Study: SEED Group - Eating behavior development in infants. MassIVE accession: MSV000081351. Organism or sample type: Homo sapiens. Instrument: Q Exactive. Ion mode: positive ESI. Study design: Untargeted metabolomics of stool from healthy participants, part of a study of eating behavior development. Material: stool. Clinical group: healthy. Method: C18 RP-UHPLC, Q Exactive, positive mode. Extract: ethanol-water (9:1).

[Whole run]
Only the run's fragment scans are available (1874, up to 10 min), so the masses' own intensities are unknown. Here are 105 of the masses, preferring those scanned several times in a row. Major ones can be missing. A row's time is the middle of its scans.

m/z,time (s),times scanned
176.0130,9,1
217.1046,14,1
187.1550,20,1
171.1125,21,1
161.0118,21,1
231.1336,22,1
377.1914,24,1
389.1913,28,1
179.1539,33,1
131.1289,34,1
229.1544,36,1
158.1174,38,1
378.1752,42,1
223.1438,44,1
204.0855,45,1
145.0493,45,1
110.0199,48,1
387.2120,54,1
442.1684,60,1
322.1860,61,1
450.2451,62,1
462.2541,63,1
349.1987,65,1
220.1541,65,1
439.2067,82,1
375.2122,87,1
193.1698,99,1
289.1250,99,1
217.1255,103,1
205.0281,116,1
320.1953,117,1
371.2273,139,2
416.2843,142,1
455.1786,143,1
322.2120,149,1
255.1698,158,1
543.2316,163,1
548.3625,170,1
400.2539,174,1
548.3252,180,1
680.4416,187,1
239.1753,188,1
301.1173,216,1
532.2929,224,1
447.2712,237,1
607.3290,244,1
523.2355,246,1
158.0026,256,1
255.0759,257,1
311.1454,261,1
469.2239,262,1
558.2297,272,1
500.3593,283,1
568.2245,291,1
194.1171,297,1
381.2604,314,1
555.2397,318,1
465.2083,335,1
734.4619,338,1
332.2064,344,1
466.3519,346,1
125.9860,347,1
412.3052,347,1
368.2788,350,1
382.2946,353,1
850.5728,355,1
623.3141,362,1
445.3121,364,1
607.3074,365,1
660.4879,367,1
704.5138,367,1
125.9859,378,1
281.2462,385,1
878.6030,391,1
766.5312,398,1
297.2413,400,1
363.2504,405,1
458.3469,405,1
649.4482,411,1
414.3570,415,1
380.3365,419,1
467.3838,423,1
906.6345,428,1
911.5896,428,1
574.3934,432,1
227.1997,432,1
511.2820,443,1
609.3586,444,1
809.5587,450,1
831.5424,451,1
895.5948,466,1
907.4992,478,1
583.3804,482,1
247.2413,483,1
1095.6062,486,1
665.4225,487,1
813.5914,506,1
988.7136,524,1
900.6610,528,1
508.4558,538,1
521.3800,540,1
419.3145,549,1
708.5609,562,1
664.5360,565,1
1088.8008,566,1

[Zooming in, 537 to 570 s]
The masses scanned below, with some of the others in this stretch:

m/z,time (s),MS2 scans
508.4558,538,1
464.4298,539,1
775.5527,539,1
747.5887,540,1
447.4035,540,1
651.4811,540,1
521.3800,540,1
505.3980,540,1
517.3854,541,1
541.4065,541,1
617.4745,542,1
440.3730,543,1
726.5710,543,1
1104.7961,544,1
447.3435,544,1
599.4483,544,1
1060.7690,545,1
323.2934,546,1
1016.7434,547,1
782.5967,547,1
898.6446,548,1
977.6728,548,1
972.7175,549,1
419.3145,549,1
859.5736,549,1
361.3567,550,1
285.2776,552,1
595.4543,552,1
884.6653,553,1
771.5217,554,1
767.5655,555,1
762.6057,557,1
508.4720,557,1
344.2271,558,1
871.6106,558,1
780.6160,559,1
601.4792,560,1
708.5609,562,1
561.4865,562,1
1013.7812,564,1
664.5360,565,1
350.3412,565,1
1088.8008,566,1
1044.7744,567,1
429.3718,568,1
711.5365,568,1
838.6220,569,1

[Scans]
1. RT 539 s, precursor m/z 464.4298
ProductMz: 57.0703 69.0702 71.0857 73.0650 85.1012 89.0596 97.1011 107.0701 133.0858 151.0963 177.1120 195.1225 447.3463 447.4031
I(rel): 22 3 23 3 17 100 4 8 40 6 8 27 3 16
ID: Tentatively 2-[2-[2-(2-octadecoxyethoxy)ethoxy]ethoxy]ethanol, CCCCCCCCCCCCCCCCCCOCCOCCOCCOCCO or a related isomer (C26H54O5, [M+NH4]+). Likely class: Organooxygen compounds.
Peak formulas, by exact mass: 447.4031: C26H55O5+; 195.1225: C8H19O5+; 151.0963: C6H15O4+; 107.0701: C4H11O3+; 97.1011: C7H13+; 85.1012: C6H13+; 71.0857: C5H11+; 57.0703: C4H9+

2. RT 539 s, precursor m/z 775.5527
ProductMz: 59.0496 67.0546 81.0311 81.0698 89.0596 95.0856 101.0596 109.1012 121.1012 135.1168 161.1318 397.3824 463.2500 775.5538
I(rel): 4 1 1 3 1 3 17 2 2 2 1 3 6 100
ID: Likely formula C40H80O12 ([M+Na]+, ion C40H80NaO12+). Another ion of the same compound would help confirm this.
Peak formulas, by exact mass: 775.5538: C40H80NaO12+ (precursor); 463.2500: C20H40NaO10+; 161.1318: C12H17+; 135.1168: C10H15+; 121.1012: C9H13+; 109.1012: C8H13+; 101.0596: C5H9O2+; 95.0856: C7H11+; 89.0596: C4H9O2+; 81.0698: C6H9+; 81.0311: C3H6NaO+; 67.0546: C5H7+; 59.0496: C3H7O+

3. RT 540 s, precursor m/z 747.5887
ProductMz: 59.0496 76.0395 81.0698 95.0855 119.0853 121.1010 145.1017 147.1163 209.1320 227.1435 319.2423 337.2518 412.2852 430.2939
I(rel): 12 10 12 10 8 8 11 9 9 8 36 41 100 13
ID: Small ions: 147.1163 C11H15+, 145.1017 C11H13+, 121.1010 C9H13+, 119.0853 C9H11+, 95.0855 C7H11+, 81.0698 C6H9+, 76.0395 C2H6NO2+, 59.0496 C3H7O+. Formula: undetermined. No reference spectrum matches.

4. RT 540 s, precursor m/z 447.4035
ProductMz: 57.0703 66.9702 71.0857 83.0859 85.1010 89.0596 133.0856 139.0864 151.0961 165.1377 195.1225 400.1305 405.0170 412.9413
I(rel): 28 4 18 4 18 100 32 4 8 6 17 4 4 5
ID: Elutes with scan 1, and the two masses fit one molecule, C26H54O5, as [M+NH4]+ there and [M+H]+ here. Without that clue: Small ions: 165.1377 C10H17N2+, 89.0596 C4H9O2+, 85.1010 C6H13+, 71.0857 C5H11+, 57.0703 C4H9+. Often a marker: 89.0596 (polyethylene glycol unit); isomers are possible. Formula: undetermined. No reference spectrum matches.

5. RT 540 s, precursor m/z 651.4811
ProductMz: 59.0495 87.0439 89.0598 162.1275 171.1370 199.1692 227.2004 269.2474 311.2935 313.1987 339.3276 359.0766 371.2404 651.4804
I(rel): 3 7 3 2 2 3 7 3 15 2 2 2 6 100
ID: Formula candidates: C38H67O8+, score 0.60. The first would be C38H66O8 as [M+H]+. Assuming C38H67O8+: fragment formulas: 371.2404 C20H35O6+, 313.1987 C17H29O5+, 311.2935 C20H39O2+, 269.2474 C17H33O2+, 227.2004 C14H27O2+, 199.1692 C12H23O2+, 171.1370 C10H19O2+, 87.0439 C4H7O2+, 59.0495 C3H7O+. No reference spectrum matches.

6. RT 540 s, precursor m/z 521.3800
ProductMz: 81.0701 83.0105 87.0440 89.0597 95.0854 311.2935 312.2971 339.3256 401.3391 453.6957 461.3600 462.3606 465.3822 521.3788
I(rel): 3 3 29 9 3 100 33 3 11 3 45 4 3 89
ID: Likely formula C29H54O6 ([M+Na]+, ion C29H54NaO6+).
Peak formulas, by exact mass: 521.3788: C29H54NaO6+ (precursor); 461.3600: C27H50NaO4+; 311.2935: C20H39O2+; 87.0440: C4H7O2+

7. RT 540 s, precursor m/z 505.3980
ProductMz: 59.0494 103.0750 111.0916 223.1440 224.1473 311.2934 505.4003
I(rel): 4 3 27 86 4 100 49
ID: Formula candidates: C30H53N2O4+, score 0.89. The first would be C30H52N2O4 as [M+H]+. Assuming C30H53N2O4+: assigned ions: 311.2934 C20H39O2+, 223.1440 C12H19N2O2+, 111.0916 C6H11N2+, 59.0494 C3H7O+. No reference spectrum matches.

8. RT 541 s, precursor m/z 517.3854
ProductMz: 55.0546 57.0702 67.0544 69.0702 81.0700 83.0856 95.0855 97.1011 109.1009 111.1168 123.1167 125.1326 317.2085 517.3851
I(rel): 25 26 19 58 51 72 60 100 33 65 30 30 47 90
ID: Small ions: 125.1326 C9H17+, 123.1167 C9H15+, 111.1168 C8H15+, 109.1009 C8H13+, 97.1011 C7H13+, 95.0855 C7H11+, 83.0856 C6H11+, 81.0700 C6H9+, 69.0702 C5H9+, 67.0544 C5H7+, 57.0702 C4H9+, 55.0546 C4H7+. Formula candidates: C32H53O5+, score 0.30. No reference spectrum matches.

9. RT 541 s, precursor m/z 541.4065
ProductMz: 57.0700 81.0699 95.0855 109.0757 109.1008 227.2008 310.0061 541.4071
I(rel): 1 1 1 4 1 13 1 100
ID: Ion formula probably C29H58NaO7+.
Peak formulas, by exact mass: 541.4071: C29H58NaO7+ (precursor); 227.2008: C14H27O2+; 109.1008: C8H13+; 95.0855: C7H11+; 81.0699: C6H9+; 57.0700: C4H9+
Candidates for C29H58O7 [M+Na]+, with the chance of each: CCCCCCCCCCCC(=O)OCCOCCOCCOCCOCCOCCCCCCC: 0.48; other: 0.52

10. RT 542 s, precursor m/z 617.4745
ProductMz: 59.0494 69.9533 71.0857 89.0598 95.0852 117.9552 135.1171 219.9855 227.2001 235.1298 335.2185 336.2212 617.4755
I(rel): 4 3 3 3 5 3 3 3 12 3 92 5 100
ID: Likely formula C36H66O6 ([M+Na]+, ion C36H66NaO6+).
Peak formulas, by exact mass: 617.4755: C36H66NaO6+ (precursor); 335.2185: C18H32NaO4+; 227.2001: C14H27O2+; 95.0852: C7H11+

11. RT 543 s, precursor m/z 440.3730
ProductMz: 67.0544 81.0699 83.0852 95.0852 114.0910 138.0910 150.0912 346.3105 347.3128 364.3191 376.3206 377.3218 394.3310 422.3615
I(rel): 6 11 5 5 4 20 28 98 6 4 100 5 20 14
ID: Ion formula C26H50NO4+; adduct and structure open.
Peak formulas, by exact mass: 422.3615: C26H48NO3+; 394.3310: C24H44NO3+; 376.3206: C24H42NO2+; 346.3105: C23H40NO+; 150.0912: C9H12NO+; 138.0910: C8H12NO+; 114.0910: C6H12NO+; 95.0852: C7H11+; 83.0852: C6H11+; 81.0699: C6H9+; 67.0544: C5H7+

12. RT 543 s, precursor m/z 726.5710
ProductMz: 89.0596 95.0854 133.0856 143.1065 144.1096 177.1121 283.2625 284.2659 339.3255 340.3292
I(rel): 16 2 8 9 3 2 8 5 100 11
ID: Likely formula C38H76O11 ([M+NH4]+, ion C38H80NO11+).
Peak formulas, by exact mass: 339.3255: C22H43O2+; 283.2625: C18H35O2+; 143.1065: C8H15O2+
Candidates for C38H76O11 [M+NH4]+, with the chance of each: CCCCCCCCC=CCCCCCCCCOCCOCCOCCOCCOCCOCCOCCOCCOCCOCCO: 0.23; CCCCCCCCCCCCCCCCCCCC(=O)OCCOCCOCCOCCOCCOCCOCCOCCOCCO (in silico): 0.11; other: 0.66

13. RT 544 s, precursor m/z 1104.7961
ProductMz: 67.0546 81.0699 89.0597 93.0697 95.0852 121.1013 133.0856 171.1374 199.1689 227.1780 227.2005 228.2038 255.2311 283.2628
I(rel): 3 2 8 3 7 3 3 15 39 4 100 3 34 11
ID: Small ions: 95.0852 C7H11+, 89.0597 C4H9O2+. Formula: undetermined. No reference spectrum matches.

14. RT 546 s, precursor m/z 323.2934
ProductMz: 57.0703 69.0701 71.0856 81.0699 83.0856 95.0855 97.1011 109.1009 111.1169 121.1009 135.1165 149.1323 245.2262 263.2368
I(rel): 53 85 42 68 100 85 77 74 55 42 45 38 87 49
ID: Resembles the [M+H-H2O]+ spectrum of FA 18:1;O methyl ester (m/z 295.2632); the precursor differs by +C2H4. Ion formula C21H39O2+. Reads as C2H4 more (chain two carbons longer, or two methyls).
Peak formulas, by exact mass: 263.2368: C18H31O+; 245.2262: C18H29+; 149.1323: C11H17+; 135.1165: C10H15+; 121.1009: C9H13+; 111.1169: C8H15+; 109.1009: C8H13+; 97.1011: C7H13+; 95.0855: C7H11+; 83.0856: C6H11+; 81.0699: C6H9+; 71.0856: C5H11+; 69.0701: C5H9+; 57.0703: C4H9+

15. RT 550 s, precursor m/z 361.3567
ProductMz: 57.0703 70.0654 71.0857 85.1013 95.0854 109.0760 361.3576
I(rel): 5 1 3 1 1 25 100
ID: Ion formula C24H45N2+; adduct and structure open.
Peak formulas, by exact mass: 361.3576: C24H45N2+ (precursor); 109.0760: C6H9N2+; 71.0857: C5H11+; 57.0703: C4H9+

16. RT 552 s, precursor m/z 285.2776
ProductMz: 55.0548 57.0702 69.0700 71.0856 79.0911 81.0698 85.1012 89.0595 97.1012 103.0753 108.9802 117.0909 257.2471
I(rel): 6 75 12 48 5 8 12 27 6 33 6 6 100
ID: Tentatively the lipid FA 16:0 ethyl ester (C18H36O2, [M+H]+).
Peak formulas, by exact mass: 257.2471: C16H33O2+; 117.0909: C6H13O2+; 103.0753: C5H11O2+; 97.1012: C7H13+; 85.1012: C6H13+; 81.0698: C6H9+; 71.0856: C5H11+; 69.0700: C5H9+; 57.0702: C4H9+; 55.0548: C4H7+

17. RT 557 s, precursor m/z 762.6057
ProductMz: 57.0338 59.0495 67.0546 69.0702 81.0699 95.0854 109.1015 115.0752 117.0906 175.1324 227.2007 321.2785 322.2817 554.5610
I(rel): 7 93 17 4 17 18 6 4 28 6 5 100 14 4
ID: Small ions: 109.1015 C8H13+, 95.0854 C7H11+, 81.0699 C6H9+, 67.0546 C5H7+, 59.0495 C3H7O+, 57.0338 C3H5O+. Formula: undetermined. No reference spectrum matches.

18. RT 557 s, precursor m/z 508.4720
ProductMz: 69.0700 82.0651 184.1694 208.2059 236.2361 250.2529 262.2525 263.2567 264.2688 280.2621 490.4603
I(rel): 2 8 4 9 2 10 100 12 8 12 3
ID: Tentatively the lipid Cer 32:2;O2 (C32H61NO3, [M+H]+).
Peak formulas, by exact mass: 280.2621: C18H34NO+; 264.2688: C18H34N+; 262.2525: C18H32N+; 250.2529: C17H32N+; 208.2059: C14H26N+; 82.0651: C5H8N+

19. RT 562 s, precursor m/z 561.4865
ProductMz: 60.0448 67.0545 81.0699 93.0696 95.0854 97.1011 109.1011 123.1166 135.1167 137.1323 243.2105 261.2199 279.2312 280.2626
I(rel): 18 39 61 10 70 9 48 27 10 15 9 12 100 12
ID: Ion formula C36H65O4+; adduct and structure open. Likely class: Fatty Acyls.
Peak formulas, by exact mass: 279.2312: C18H31O2+; 261.2199: C18H29O+; 243.2105: C18H27+; 137.1323: C10H17+; 135.1167: C10H15+; 123.1166: C9H15+; 109.1011: C8H13+; 97.1011: C7H13+; 95.0854: C7H11+; 93.0696: C7H9+; 81.0699: C6H9+; 67.0545: C5H7+

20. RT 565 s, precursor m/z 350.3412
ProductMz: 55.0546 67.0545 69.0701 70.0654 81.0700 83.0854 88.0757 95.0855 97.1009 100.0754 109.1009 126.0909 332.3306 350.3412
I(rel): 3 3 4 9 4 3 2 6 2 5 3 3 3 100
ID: Likely formula C23H43NO ([M+H]+, ion C23H44NO+).
Peak formulas, by exact mass: 350.3412: C23H44NO+ (precursor); 332.3306: C23H42N+; 126.0909: C7H12NO+; 109.1009: C8H13+; 100.0754: C5H10NO+; 97.1009: C7H13+; 95.0855: C7H11+; 88.0757: C4H10NO+; 83.0854: C6H11+; 81.0700: C6H9+; 70.0654: C4H8N+; 69.0701: C5H9+; 67.0545: C5H7+; 55.0546: C4H7+

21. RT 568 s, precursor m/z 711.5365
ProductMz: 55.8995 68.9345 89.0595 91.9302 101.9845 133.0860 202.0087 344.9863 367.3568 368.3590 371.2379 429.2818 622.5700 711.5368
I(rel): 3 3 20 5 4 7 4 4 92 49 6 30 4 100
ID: Small ions: 89.0595 C4H9O2+. Often a marker: 89.0595 (polyethylene glycol unit); isomers are possible. Formula: undetermined. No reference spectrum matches.

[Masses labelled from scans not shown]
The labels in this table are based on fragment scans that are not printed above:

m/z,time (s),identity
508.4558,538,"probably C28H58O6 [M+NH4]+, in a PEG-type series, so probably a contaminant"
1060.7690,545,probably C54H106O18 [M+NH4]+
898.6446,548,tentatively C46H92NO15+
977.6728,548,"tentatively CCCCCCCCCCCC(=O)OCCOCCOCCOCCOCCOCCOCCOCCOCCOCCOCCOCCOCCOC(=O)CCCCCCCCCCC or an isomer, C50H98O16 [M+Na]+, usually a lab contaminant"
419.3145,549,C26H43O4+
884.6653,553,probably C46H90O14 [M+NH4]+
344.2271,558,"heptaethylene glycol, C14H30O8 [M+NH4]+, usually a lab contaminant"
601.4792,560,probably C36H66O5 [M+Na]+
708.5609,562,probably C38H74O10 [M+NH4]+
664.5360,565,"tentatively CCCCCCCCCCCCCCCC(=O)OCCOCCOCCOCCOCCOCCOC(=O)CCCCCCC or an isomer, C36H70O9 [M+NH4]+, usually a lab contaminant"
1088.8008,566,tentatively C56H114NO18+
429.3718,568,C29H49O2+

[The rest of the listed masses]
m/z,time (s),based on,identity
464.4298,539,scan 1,"tentatively 2-[2-[2-(2-octadecoxyethoxy)ethoxy]ethoxy]ethanol or an isomer, C26H54O5 [M+NH4]+, usually a lab contaminant"
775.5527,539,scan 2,probably C40H80O12 [M+Na]+
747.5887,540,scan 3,unlabelled
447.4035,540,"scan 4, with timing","probably [M+H]+ of the molecule that gives 464.4298 (C26H54O5), usually a lab contaminant"
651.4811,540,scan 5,unlabelled
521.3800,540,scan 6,probably C29H54O6 [M+Na]+
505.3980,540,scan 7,unlabelled
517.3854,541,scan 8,unlabelled
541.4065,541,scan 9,tentatively C29H58NaO7+
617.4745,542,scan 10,probably C36H66O6 [M+Na]+
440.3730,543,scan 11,C26H50NO4+
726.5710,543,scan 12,probably C38H76O11 [M+NH4]+
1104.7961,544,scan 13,unlabelled
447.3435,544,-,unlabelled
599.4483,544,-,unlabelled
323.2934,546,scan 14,C21H39O2+
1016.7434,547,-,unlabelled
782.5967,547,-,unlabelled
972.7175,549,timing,"probably [M+NH4]+ of the molecule that gives 977.6728 (C50H98O16), usually a lab contaminant"
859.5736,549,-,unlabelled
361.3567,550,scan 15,C24H45N2+
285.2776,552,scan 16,"tentatively FA 16:0 ethyl ester, C18H36O2 [M+H]+"
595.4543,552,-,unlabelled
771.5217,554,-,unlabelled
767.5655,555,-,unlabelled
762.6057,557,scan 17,unlabelled
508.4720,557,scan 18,"tentatively Cer 32:2;O2, C32H61NO3 [M+H]+"
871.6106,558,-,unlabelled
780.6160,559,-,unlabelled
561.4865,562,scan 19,C36H65O4+
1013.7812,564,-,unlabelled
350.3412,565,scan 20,probably C23H43NO [M+H]+
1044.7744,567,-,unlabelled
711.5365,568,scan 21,unlabelled
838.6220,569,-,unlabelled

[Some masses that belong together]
- At 539 s, 2 masses probably come from one molecule, tentatively 2-[2-[2-(2-octadecoxyethoxy)ethoxy]ethoxy]ethanol or an isomer (C26H54O5), usually a lab contaminant: 464.4298 [M+NH4]+ and 447.4035 [M+H]+.
- At 548 s, 2 masses probably come from one molecule, tentatively CCCCCCCCCCCC(=O)OCCOCCOCCOCCOCCOCCOCCOCCOCCOCCOCCOCCOCCOC(=O)CCCCCCCCCCC or an isomer (C50H98O16), usually a lab contaminant: 977.6728 [M+Na]+ and 972.7175 [M+NH4]+.